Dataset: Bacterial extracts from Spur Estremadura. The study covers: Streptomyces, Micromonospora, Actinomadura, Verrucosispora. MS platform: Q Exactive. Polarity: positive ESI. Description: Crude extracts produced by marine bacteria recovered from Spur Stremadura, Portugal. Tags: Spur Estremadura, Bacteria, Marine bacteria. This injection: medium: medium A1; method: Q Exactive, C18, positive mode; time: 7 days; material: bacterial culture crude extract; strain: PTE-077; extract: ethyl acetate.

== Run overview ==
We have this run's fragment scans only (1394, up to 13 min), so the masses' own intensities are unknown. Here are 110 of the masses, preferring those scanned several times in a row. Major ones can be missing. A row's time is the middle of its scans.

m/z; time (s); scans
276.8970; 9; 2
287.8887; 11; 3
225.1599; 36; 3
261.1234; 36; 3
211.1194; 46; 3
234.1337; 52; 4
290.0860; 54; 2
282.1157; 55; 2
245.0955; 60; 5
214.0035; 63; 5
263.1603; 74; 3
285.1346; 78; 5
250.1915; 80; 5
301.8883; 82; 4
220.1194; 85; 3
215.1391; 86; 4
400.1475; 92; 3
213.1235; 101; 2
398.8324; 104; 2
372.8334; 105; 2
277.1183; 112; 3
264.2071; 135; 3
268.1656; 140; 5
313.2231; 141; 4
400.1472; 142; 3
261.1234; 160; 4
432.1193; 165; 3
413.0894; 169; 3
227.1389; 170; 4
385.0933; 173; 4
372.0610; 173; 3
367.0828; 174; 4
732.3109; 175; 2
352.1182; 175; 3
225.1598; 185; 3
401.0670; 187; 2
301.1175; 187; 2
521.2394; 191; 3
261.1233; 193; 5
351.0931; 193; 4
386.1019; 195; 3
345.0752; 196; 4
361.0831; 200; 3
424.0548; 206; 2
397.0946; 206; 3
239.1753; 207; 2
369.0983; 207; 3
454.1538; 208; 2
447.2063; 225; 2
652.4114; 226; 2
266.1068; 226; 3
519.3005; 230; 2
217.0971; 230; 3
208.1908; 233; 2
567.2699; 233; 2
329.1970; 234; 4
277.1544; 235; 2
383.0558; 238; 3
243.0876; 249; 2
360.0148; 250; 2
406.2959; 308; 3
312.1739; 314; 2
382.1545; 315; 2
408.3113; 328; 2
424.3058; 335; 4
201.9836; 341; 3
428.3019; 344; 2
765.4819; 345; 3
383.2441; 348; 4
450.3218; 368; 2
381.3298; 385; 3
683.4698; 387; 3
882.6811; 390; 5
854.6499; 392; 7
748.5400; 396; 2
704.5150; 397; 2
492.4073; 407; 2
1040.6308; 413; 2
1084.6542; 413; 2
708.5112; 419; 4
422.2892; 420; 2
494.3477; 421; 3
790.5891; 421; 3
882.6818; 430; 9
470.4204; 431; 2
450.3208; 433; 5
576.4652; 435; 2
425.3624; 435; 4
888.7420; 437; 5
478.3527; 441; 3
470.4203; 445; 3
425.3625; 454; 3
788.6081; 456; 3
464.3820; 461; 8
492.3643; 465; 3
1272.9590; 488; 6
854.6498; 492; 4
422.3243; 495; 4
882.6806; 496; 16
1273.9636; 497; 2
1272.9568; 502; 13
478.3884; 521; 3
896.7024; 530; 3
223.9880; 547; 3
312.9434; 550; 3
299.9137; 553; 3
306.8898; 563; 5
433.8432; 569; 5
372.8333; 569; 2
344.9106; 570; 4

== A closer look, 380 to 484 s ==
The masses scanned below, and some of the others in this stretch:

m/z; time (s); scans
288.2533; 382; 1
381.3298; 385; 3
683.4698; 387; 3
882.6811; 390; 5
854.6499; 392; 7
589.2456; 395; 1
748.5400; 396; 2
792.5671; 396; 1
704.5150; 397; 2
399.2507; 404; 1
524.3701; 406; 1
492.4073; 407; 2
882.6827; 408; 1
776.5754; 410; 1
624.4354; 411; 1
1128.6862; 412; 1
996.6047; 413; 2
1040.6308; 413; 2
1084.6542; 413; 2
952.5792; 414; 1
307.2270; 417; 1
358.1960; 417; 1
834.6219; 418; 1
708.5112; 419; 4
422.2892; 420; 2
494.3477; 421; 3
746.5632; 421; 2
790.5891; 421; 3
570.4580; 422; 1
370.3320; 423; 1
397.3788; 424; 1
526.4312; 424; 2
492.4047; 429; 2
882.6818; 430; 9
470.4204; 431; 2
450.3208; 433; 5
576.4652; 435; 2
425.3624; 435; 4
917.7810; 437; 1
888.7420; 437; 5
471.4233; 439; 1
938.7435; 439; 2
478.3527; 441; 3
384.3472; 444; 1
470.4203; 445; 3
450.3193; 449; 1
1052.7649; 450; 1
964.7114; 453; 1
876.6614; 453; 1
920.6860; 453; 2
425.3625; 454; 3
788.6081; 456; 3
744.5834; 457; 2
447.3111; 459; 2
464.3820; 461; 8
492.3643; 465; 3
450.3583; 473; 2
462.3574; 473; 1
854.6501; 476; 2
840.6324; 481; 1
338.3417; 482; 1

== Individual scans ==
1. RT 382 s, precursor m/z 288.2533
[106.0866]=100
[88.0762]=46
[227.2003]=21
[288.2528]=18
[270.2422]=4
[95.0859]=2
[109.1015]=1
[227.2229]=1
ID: Lauryl diethanolamide, CCCCCCCCCCCC(=O)N(CCO)CCO or a close isomer (C16H33NO3, [M+H]+).
Peak assignments: 88.0762 = C4H10NO+ | 106.0866 = C4H12NO2+ | 227.2003 = C14H27O2+ (C2H7NO lost) | 288.2528 = C16H34NO3+ (precursor)
Candidates for C16H33NO3 [M+H]+, with the chance of each: 0.16 Lauryl diethanolamide, CCCCCCCCCCCC(=O)N(CCO)CCO | 0.84 something else

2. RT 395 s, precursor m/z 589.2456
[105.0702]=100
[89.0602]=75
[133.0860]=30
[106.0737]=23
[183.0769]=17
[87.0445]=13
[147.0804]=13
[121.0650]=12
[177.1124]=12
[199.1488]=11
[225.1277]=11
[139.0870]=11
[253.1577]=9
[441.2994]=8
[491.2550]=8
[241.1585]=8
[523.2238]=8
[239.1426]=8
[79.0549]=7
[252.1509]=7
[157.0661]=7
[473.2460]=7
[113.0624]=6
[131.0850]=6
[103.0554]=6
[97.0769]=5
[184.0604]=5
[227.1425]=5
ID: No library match. Formula: undetermined. Fragments with one fitting formula: 139.0870 C7H11N2O+, 133.0860 C6H13O3+, 131.0850 C10H11+, 121.0650 C8H9O+, 105.0702 C8H9+, 89.0602 C4H9O2+, 87.0445 C4H7O2+. Often a marker: 133.0860 (polyethylene glycol unit), 89.0602 (polyethylene glycol unit); isomers are possible.

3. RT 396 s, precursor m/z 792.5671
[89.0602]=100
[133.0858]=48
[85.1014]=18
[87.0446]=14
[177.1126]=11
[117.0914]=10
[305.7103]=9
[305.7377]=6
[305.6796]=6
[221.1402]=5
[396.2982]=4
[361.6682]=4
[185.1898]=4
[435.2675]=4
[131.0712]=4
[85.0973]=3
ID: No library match. Formula: undetermined. Fragments with one fitting formula: 133.0858 C6H13O3+, 117.0914 C6H13O2+, 89.0602 C4H9O2+, 85.1014 C6H13+. Often a marker: 133.0858 (polyethylene glycol unit), 89.0602 (polyethylene glycol unit); isomers are possible.

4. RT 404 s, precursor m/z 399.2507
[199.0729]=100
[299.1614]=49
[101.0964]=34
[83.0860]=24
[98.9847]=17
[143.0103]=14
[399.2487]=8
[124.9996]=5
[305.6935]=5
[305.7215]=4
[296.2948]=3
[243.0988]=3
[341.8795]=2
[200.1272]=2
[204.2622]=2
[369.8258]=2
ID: Neutral formula C18H39O7P ([M+H]+); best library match Tri(butoxyethyl)phosphate, SMILES O(CCOCCCC)P(=O)(OCCOCCCC)OCCOCCCC. No standard was run, so an isomer is possible.
Peak assignments: 83.0860 = C6H11+ | 98.9847 = H4O4P+ | 101.0964 = C6H13O+ from *CCOCCCC | 124.9996 = C2H6O4P+ | 143.0103 = C2H8O5P+ | 199.0729 = C6H16O5P+ | 243.0988 = C8H20O6P+ | 299.1614 = C12H28O6P+ from *OP(=O)(OCCOCCCC)OCCOCCCC | 399.2487 = C18H40O7P+ (precursor)

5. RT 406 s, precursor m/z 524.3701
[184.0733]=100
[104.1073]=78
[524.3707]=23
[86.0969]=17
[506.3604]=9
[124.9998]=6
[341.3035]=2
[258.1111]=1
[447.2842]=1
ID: lysophosphatidylcholine; LPC 18:0; C26H54NO7P; [M+H]+.
Peak assignments: 86.0969 = C5H12N+ | 104.1073 = C5H14NO+ | 124.9998 = C2H6O4P+ | 184.0733 = C5H15NO4P+ | 506.3604 = C26H53NO6P+ (H2O lost) | 524.3707 = C26H55NO7P+ (precursor)

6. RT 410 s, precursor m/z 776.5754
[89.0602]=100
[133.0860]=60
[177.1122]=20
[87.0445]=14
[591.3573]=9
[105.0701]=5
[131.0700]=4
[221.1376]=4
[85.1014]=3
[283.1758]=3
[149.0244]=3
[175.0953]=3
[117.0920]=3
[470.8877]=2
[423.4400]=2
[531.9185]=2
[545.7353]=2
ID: Best ion formula, uncertain: C38H82NO14+.
Peak assignments: 87.0445 = C4H7O2+ | 89.0602 = C4H9O2+ | 105.0701 = C8H9+ | 131.0700 = C6H11O3+ | 133.0860 = C6H13O3+ | 177.1122 = C8H17O4+ | 591.3573 = C26H55O14+
Candidates for C38H78O14 [M+NH4]+, with the chance of each: 0.42 CCCCCCCCCCCCOCCOCCOCCOCCOCCOCCOCCOCCOCCOCCOCCOCCOCCO | 0.58 something else

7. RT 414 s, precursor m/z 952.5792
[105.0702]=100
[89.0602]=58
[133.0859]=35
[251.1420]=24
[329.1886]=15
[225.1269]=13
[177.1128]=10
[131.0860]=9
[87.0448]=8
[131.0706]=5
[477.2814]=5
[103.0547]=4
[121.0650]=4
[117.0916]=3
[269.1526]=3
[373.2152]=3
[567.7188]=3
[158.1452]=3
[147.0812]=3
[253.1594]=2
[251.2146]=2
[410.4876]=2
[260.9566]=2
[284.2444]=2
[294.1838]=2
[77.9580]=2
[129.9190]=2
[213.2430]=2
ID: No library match. Formula: undetermined. Fragments with one fitting formula: 133.0859 C6H13O3+, 131.0860 C10H11+, 131.0706 C6H11O3+, 105.0702 C8H9+, 89.0602 C4H9O2+. Often a marker: 133.0859 (polyethylene glycol unit), 89.0602 (polyethylene glycol unit); isomers are possible.

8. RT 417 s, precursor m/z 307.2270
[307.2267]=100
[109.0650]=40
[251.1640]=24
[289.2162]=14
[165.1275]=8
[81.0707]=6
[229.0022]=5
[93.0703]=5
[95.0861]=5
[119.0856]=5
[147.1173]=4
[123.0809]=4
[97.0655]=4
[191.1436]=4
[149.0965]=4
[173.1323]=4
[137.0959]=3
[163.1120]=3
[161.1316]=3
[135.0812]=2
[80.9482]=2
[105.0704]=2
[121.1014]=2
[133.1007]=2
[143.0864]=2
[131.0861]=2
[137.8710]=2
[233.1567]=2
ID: The ion is C19H31O3+.
Peak assignments: 81.0707 = C6H9+ | 93.0703 = C7H9+ | 95.0861 = C7H11+ | 97.0655 = C6H9O+ | 105.0704 = C8H9+ | 109.0650 = C7H9O+ | 119.0856 = C9H11+ | 121.1014 = C9H13+ | 123.0809 = C8H11O+ | 131.0861 = C10H11+ | 133.1007 = C10H13+ | 135.0812 = C9H11O+ | 137.0959 = C9H13O+ | 143.0864 = C11H11+ | 147.1173 = C11H15+ | 149.0965 = C10H13O+ | 161.1316 = C12H17+ | 163.1120 = C11H15O+ | 165.1275 = C11H17O+ | 173.1323 = C13H17+ | 191.1436 = C13H19O+ | 251.1640 = C15H23O3+ (C4H8 lost) | 289.2162 = C19H29O2+ (H2O lost) | 307.2267 = C19H31O3+ (precursor)

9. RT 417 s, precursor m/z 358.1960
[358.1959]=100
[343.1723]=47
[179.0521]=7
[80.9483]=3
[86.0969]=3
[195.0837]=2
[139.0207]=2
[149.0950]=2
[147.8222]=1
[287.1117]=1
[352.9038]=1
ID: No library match. Ranked ion formulas (unconfirmed): C20H28N3OS+ 0.16. Fragments with one fitting formula: 86.0969 C5H12N+.

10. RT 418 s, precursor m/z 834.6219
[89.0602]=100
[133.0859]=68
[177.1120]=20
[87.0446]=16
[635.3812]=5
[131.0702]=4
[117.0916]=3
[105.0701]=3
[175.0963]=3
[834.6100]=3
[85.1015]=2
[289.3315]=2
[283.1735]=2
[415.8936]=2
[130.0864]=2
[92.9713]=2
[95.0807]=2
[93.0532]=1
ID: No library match. Formula: undetermined. Fragments with one fitting formula: 133.0859 C6H13O3+, 89.0602 C4H9O2+. Often a marker: 133.0859 (polyethylene glycol unit), 89.0602 (polyethylene glycol unit); isomers are possible.

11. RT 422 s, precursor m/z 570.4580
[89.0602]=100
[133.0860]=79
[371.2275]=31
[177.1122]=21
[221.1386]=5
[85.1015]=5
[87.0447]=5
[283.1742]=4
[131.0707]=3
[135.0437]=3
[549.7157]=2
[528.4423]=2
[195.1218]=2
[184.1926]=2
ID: C29H64NO9+; most likely C29H60O9 as [M+NH4]+. No structure assigned.
Peak assignments: 85.1015 = C6H13+ | 87.0447 = C4H7O2+ | 89.0602 = C4H9O2+ | 133.0860 = C6H13O3+ | 177.1122 = C8H17O4+ | 221.1386 = C10H21O5+ | 283.1742 = C12H27O7+ | 371.2275 = C16H35O9+
Candidates for C29H60O9 [M+NH4]+, with the chance of each: 0.26 CCCCCCCCCCCC(C)OCCOCCOCCOCCOCCOCCOCCOCCO | 0.14 CCCCCCCCCCCCCOCCOCCOCCOCCOCCOCCOCCOCCO | 0.04 CCCCCCCCCCC(CC)OCCOCCOCCOCCOCCOCCOCCOCCO (in silico) | 0.03 CCCCCCC(CCCCCC)OCCOCCOCCOCCOCCOCCOCCOCCO (in silico) | 0.53 something else

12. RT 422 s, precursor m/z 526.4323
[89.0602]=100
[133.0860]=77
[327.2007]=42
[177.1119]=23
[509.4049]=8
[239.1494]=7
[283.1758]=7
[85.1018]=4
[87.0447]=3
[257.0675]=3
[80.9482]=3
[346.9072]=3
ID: C27H60NO8+; most likely C27H56O8 as [M+NH4]+. No structure assigned.
Peak assignments: 85.1018 = C6H13+ | 239.1494 = C10H23O6+ | 283.1758 = C12H27O7+ | 327.2007 = C14H31O8+ | 509.4049 = C27H57O8+ (NH3 lost)
Candidates for C27H56O8 [M+NH4]+, with the chance of each: 0.19 CCCCCCCCCCCCCOCCOCCOCCOCCOCCOCCOCCO | 0.10 CCCCCCCCCCCC(C)OCCOCCOCCOCCOCCOCCOCCO (in silico) | 0.71 something else

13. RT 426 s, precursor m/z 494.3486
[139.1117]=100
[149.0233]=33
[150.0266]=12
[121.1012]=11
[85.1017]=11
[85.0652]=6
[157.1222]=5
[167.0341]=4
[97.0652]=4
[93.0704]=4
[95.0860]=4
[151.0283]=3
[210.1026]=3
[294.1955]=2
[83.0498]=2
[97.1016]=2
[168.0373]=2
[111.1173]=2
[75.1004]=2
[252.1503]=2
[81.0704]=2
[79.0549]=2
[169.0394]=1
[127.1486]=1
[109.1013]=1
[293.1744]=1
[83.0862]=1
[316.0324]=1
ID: The ion is C28H48NO6+.
Peak assignments: 85.0652 = C5H9O+ | 85.1017 = C6H13+ | 121.1012 = C9H13+ | 139.1117 = C9H15O+ | 149.0233 = C8H5O3+ | 157.1222 = C9H17O2+ | 167.0341 = C8H7O4+

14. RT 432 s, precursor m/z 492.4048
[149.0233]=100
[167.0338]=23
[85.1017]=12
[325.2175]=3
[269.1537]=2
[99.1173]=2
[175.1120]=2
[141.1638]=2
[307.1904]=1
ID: C30H54NO4+; most likely C30H50O4 as [M+NH4]+. No structure assigned. Likely class: Benzene and substituted derivatives.
Peak assignments: 85.1017 = C6H13+ | 149.0233 = C8H5O3+ | 167.0338 = C8H7O4+
Candidates for C30H50O4 [M+NH4]+, with the chance of each: 0.04 Diundecyl phthalate, CCCCCCCCCCCOC(=O)c1ccccc1C(=O)OCCCCCCCCCCC | 0.03 bis(9-methyldecyl) benzene-1,4-dicarboxylate, CC(C)CCCCCCCCOC(=O)c1ccc(C(=O)OCCCCCCCCC(C)C)cc1 | 0.03 CCCCCCCCCCCCOC(=O)c1ccc(C(=O)OCCCCCCCCCC)cc1 (in silico) | 0.90 something else

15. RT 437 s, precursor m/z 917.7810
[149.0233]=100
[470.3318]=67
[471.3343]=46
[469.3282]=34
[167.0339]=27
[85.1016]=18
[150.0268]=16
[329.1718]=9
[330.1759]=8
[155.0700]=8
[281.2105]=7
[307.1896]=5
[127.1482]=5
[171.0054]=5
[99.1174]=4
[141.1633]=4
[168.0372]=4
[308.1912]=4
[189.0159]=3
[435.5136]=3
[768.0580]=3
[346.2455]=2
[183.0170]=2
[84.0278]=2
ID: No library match. Formula: undetermined. Fragments with one fitting formula: 155.0700 C8H11O3+, 127.1482 C9H19+, 85.1016 C6H13+.

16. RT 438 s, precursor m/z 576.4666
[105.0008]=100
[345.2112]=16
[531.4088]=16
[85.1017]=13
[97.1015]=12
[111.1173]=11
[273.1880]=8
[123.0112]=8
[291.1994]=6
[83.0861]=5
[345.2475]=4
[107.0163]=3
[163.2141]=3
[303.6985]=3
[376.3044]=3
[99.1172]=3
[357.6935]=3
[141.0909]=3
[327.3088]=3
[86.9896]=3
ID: C32H66NO5S+; most likely C32H62O5S as [M+NH4]+. No structure assigned.
Peak assignments: 83.0861 = C6H11+ | 85.1017 = C6H13+ | 97.1015 = C7H13+ | 105.0008 = C3H5O2S+ | 111.1173 = C8H15+ | 123.0112 = C3H7O3S+ | 273.1880 = C15H29O2S+ | 291.1994 = C15H31O3S+ | 531.4088 = C30H59O5S+ (C2H7N lost)

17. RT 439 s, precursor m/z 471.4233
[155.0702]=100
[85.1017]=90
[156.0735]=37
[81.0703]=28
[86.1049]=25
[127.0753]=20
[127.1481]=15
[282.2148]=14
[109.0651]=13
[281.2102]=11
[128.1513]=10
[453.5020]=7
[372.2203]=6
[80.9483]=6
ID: Tentatively bis(8-methylnonyl) cyclohexane-1,2-dicarboxylate, CC(C)CCCCCCCOC(=O)C1CCCCC1C(=O)OCCCCCCCC(C)C or a related isomer (C28H52O4, [M+NH4]+). Likely class: Fatty Acyls. What was isolated is the M+1 isotope of that ion.

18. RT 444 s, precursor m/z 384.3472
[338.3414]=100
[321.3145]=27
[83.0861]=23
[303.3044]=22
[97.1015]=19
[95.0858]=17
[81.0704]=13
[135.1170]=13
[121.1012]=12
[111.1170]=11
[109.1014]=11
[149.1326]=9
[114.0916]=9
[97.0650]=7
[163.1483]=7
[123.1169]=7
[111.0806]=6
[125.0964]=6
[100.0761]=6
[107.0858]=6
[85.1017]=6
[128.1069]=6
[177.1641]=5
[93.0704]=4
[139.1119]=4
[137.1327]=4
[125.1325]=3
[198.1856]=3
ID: C23H46NO3+; most likely C23H45NO3 as [M+H]+. No structure assigned.
Peak assignments: 81.0704 = C6H9+ | 83.0861 = C6H11+ | 85.1017 = C6H13+ | 95.0858 = C7H11+ | 97.0650 = C6H9O+ | 97.1015 = C7H13+ | 100.0761 = C5H10NO+ | 107.0858 = C8H11+ | 109.1014 = C8H13+ | 111.0806 = C7H11O+ | 111.1170 = C8H15+ | 114.0916 = C6H12NO+ | 121.1012 = C9H13+ | 123.1169 = C9H15+ | 125.0964 = C8H13O+ | 128.1069 = C7H14NO+ | 135.1170 = C10H15+ | 149.1326 = C11H17+ | 163.1483 = C12H19+ | 177.1641 = C13H21+ | 303.3044 = C22H39+ | 321.3145 = C22H41O+ (CH5NO2 lost) | 338.3414 = C22H44NO+ (CH2O2 lost)
Candidates for C23H45NO3 [M+H]+, with the chance of each: 0.14 23-amino-23-oxotricosanoic acid, NC(=O)CCCCCCCCCCCCCCCCCCCCCC(=O)O | 0.86 something else

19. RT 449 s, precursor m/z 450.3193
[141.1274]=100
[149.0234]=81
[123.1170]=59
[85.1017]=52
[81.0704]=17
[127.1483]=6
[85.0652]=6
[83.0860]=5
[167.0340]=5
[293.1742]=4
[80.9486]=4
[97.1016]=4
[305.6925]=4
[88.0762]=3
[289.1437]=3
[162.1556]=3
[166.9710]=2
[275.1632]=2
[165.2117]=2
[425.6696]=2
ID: C26H44NO5+; most likely C26H40O5 as [M+NH4]+. No structure assigned.
Peak assignments: 81.0704 = C6H9+ | 83.0860 = C6H11+ | 85.0652 = C5H9O+ | 85.1017 = C6H13+ | 123.1170 = C9H15+ | 127.1483 = C9H19+ | 141.1274 = C9H17O+ | 149.0234 = C8H5O3+ | 167.0340 = C8H7O4+ | 293.1742 = C17H25O4+

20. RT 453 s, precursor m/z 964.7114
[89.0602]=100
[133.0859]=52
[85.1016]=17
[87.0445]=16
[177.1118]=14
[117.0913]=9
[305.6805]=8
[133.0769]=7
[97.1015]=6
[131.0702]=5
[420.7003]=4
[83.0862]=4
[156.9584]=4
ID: Tentatively CCCCCCCCCCCCCCCCOCCOCCOCCOCCOCCOCCOCCOCCOCCOCCOCCOCCOCCOCCOCCOCCO or a related isomer (C48H98O17, [M+NH4]+).
Peak assignments: 85.1016 = C6H13+ | 87.0445 = C4H7O2+ | 89.0602 = C4H9O2+ | 97.1015 = C7H13+ | 117.0913 = C6H13O2+ | 131.0702 = C6H11O3+ | 133.0859 = C6H13O3+ | 177.1118 = C8H17O4+

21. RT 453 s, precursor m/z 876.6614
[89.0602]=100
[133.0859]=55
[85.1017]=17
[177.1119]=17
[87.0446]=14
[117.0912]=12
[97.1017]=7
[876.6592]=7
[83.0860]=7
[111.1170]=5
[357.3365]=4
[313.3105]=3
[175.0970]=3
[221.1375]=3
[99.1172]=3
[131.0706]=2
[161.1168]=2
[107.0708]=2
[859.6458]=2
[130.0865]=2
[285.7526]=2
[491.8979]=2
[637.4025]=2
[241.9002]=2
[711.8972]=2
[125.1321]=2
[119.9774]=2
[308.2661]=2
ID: C44H94NO15+; most likely C44H90O15 as [M+NH4]+. No structure assigned.
Peak assignments: 83.0860 = C6H11+ | 85.1017 = C6H13+ | 87.0446 = C4H7O2+ | 89.0602 = C4H9O2+ | 97.1017 = C7H13+ | 111.1170 = C8H15+ | 117.0912 = C6H13O2+ | 133.0859 = C6H13O3+ | 177.1119 = C8H17O4+ | 876.6592 = C44H94NO15+ (precursor)
Candidates for C44H90O15 [M+NH4]+, with the chance of each: 0.43 CCCCCCCCCCCCCCCCOCCOCCOCCOCCOCCOCCOCCOCCOCCOCCOCCOCCOCCOCCO | 0.57 something else

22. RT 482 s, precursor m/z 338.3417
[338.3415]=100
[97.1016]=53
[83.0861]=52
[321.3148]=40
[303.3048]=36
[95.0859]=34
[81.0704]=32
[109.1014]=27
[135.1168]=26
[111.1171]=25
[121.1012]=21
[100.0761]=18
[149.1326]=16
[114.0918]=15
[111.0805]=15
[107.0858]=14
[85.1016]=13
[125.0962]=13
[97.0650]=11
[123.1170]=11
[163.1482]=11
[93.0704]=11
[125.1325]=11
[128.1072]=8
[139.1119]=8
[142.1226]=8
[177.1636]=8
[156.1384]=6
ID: C22H44NO+; most likely C22H43NO as [M+H]+. No structure assigned.
Peak assignments: 81.0704 = C6H9+ | 83.0861 = C6H11+ | 85.1016 = C6H13+ | 93.0704 = C7H9+ | 95.0859 = C7H11+ | 97.0650 = C6H9O+ | 97.1016 = C7H13+ | 100.0761 = C5H10NO+ | 107.0858 = C8H11+ | 109.1014 = C8H13+ | 111.0805 = C7H11O+ | 111.1171 = C8H15+ | 114.0918 = C6H12NO+ | 121.1012 = C9H13+ | 123.1170 = C9H15+ | 125.0962 = C8H13O+ | 125.1325 = C9H17+ | 128.1072 = C7H14NO+ | 135.1168 = C10H15+ | 139.1119 = C9H15O+ | 142.1226 = C8H16NO+ | 149.1326 = C11H17+ | 156.1384 = C9H18NO+ | 163.1482 = C12H19+ | 177.1636 = C13H21+ | 303.3048 = C22H39+ (H2O + NH3 lost) | 321.3148 = C22H41O+ (NH3 lost) | 338.3415 = C22H44NO+ (precursor)

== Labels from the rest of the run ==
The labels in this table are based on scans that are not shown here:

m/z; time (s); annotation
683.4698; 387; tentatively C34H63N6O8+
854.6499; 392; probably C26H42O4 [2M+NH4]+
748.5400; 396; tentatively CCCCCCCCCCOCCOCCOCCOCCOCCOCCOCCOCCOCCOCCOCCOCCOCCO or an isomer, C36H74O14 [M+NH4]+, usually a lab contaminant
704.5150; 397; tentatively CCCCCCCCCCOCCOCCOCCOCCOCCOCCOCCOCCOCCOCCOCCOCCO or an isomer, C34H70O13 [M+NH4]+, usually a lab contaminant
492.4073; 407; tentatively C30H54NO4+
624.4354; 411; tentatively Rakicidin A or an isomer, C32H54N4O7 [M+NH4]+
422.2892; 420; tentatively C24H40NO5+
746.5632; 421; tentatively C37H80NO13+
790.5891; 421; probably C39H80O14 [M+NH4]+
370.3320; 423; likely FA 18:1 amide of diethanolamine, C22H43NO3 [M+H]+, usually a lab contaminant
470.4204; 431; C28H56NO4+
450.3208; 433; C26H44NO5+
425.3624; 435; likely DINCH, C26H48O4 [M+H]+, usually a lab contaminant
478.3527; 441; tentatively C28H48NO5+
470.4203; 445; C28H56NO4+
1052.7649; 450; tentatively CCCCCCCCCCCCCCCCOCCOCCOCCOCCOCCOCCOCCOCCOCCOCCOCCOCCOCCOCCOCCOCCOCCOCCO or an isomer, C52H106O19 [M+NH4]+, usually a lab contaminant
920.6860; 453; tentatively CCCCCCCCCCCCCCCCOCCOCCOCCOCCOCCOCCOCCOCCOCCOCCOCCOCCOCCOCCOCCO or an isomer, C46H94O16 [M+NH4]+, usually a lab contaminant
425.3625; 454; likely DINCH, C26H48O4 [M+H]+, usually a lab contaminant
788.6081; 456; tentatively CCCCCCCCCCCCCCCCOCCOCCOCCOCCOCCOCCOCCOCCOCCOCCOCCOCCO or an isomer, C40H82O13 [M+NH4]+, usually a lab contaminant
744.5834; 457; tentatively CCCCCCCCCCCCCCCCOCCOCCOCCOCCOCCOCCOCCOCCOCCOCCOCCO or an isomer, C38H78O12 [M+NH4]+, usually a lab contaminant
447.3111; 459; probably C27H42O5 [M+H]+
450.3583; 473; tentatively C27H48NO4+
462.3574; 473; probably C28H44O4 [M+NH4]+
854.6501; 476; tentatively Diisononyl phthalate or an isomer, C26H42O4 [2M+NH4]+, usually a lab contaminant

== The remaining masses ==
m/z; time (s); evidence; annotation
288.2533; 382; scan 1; Lauryl diethanolamide or an isomer, C16H33NO3 [M+H]+, usually a lab contaminant
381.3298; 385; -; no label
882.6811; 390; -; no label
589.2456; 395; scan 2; no label
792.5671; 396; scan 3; no label
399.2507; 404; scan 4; putatively Tri(butoxyethyl)phosphate, C18H39O7P [M+H]+, usually a lab contaminant
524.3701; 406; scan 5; LPC 18:0, C26H54NO7P [M+H]+
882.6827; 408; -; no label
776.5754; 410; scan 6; tentatively C38H82NO14+
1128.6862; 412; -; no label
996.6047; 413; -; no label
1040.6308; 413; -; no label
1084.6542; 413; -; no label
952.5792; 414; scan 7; no label
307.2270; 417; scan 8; C19H31O3+
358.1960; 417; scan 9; no label
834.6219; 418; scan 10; no label
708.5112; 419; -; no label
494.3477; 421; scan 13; C28H48NO6+
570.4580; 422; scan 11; probably C29H60O9 [M+NH4]+
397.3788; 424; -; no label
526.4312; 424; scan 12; probably C27H56O8 [M+NH4]+
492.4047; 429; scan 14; probably C30H50O4 [M+NH4]+
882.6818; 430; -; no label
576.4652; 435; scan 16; probably C32H62O5S [M+NH4]+
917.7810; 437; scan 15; no label
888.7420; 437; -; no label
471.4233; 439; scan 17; perhaps an isotope peak of C28H56NO4+
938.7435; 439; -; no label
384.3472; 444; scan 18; probably C23H45NO3 [M+H]+
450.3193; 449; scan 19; probably C26H40O5 [M+NH4]+
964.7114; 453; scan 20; tentatively CCCCCCCCCCCCCCCCOCCOCCOCCOCCOCCOCCOCCOCCOCCOCCOCCOCCOCCOCCOCCOCCO or an isomer, C48H98O17 [M+NH4]+, usually a lab contaminant
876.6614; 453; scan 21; probably C44H90O15 [M+NH4]+, in a PEG-type series, so probably a contaminant
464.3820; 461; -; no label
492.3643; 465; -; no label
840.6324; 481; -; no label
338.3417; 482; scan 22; probably C22H43NO [M+H]+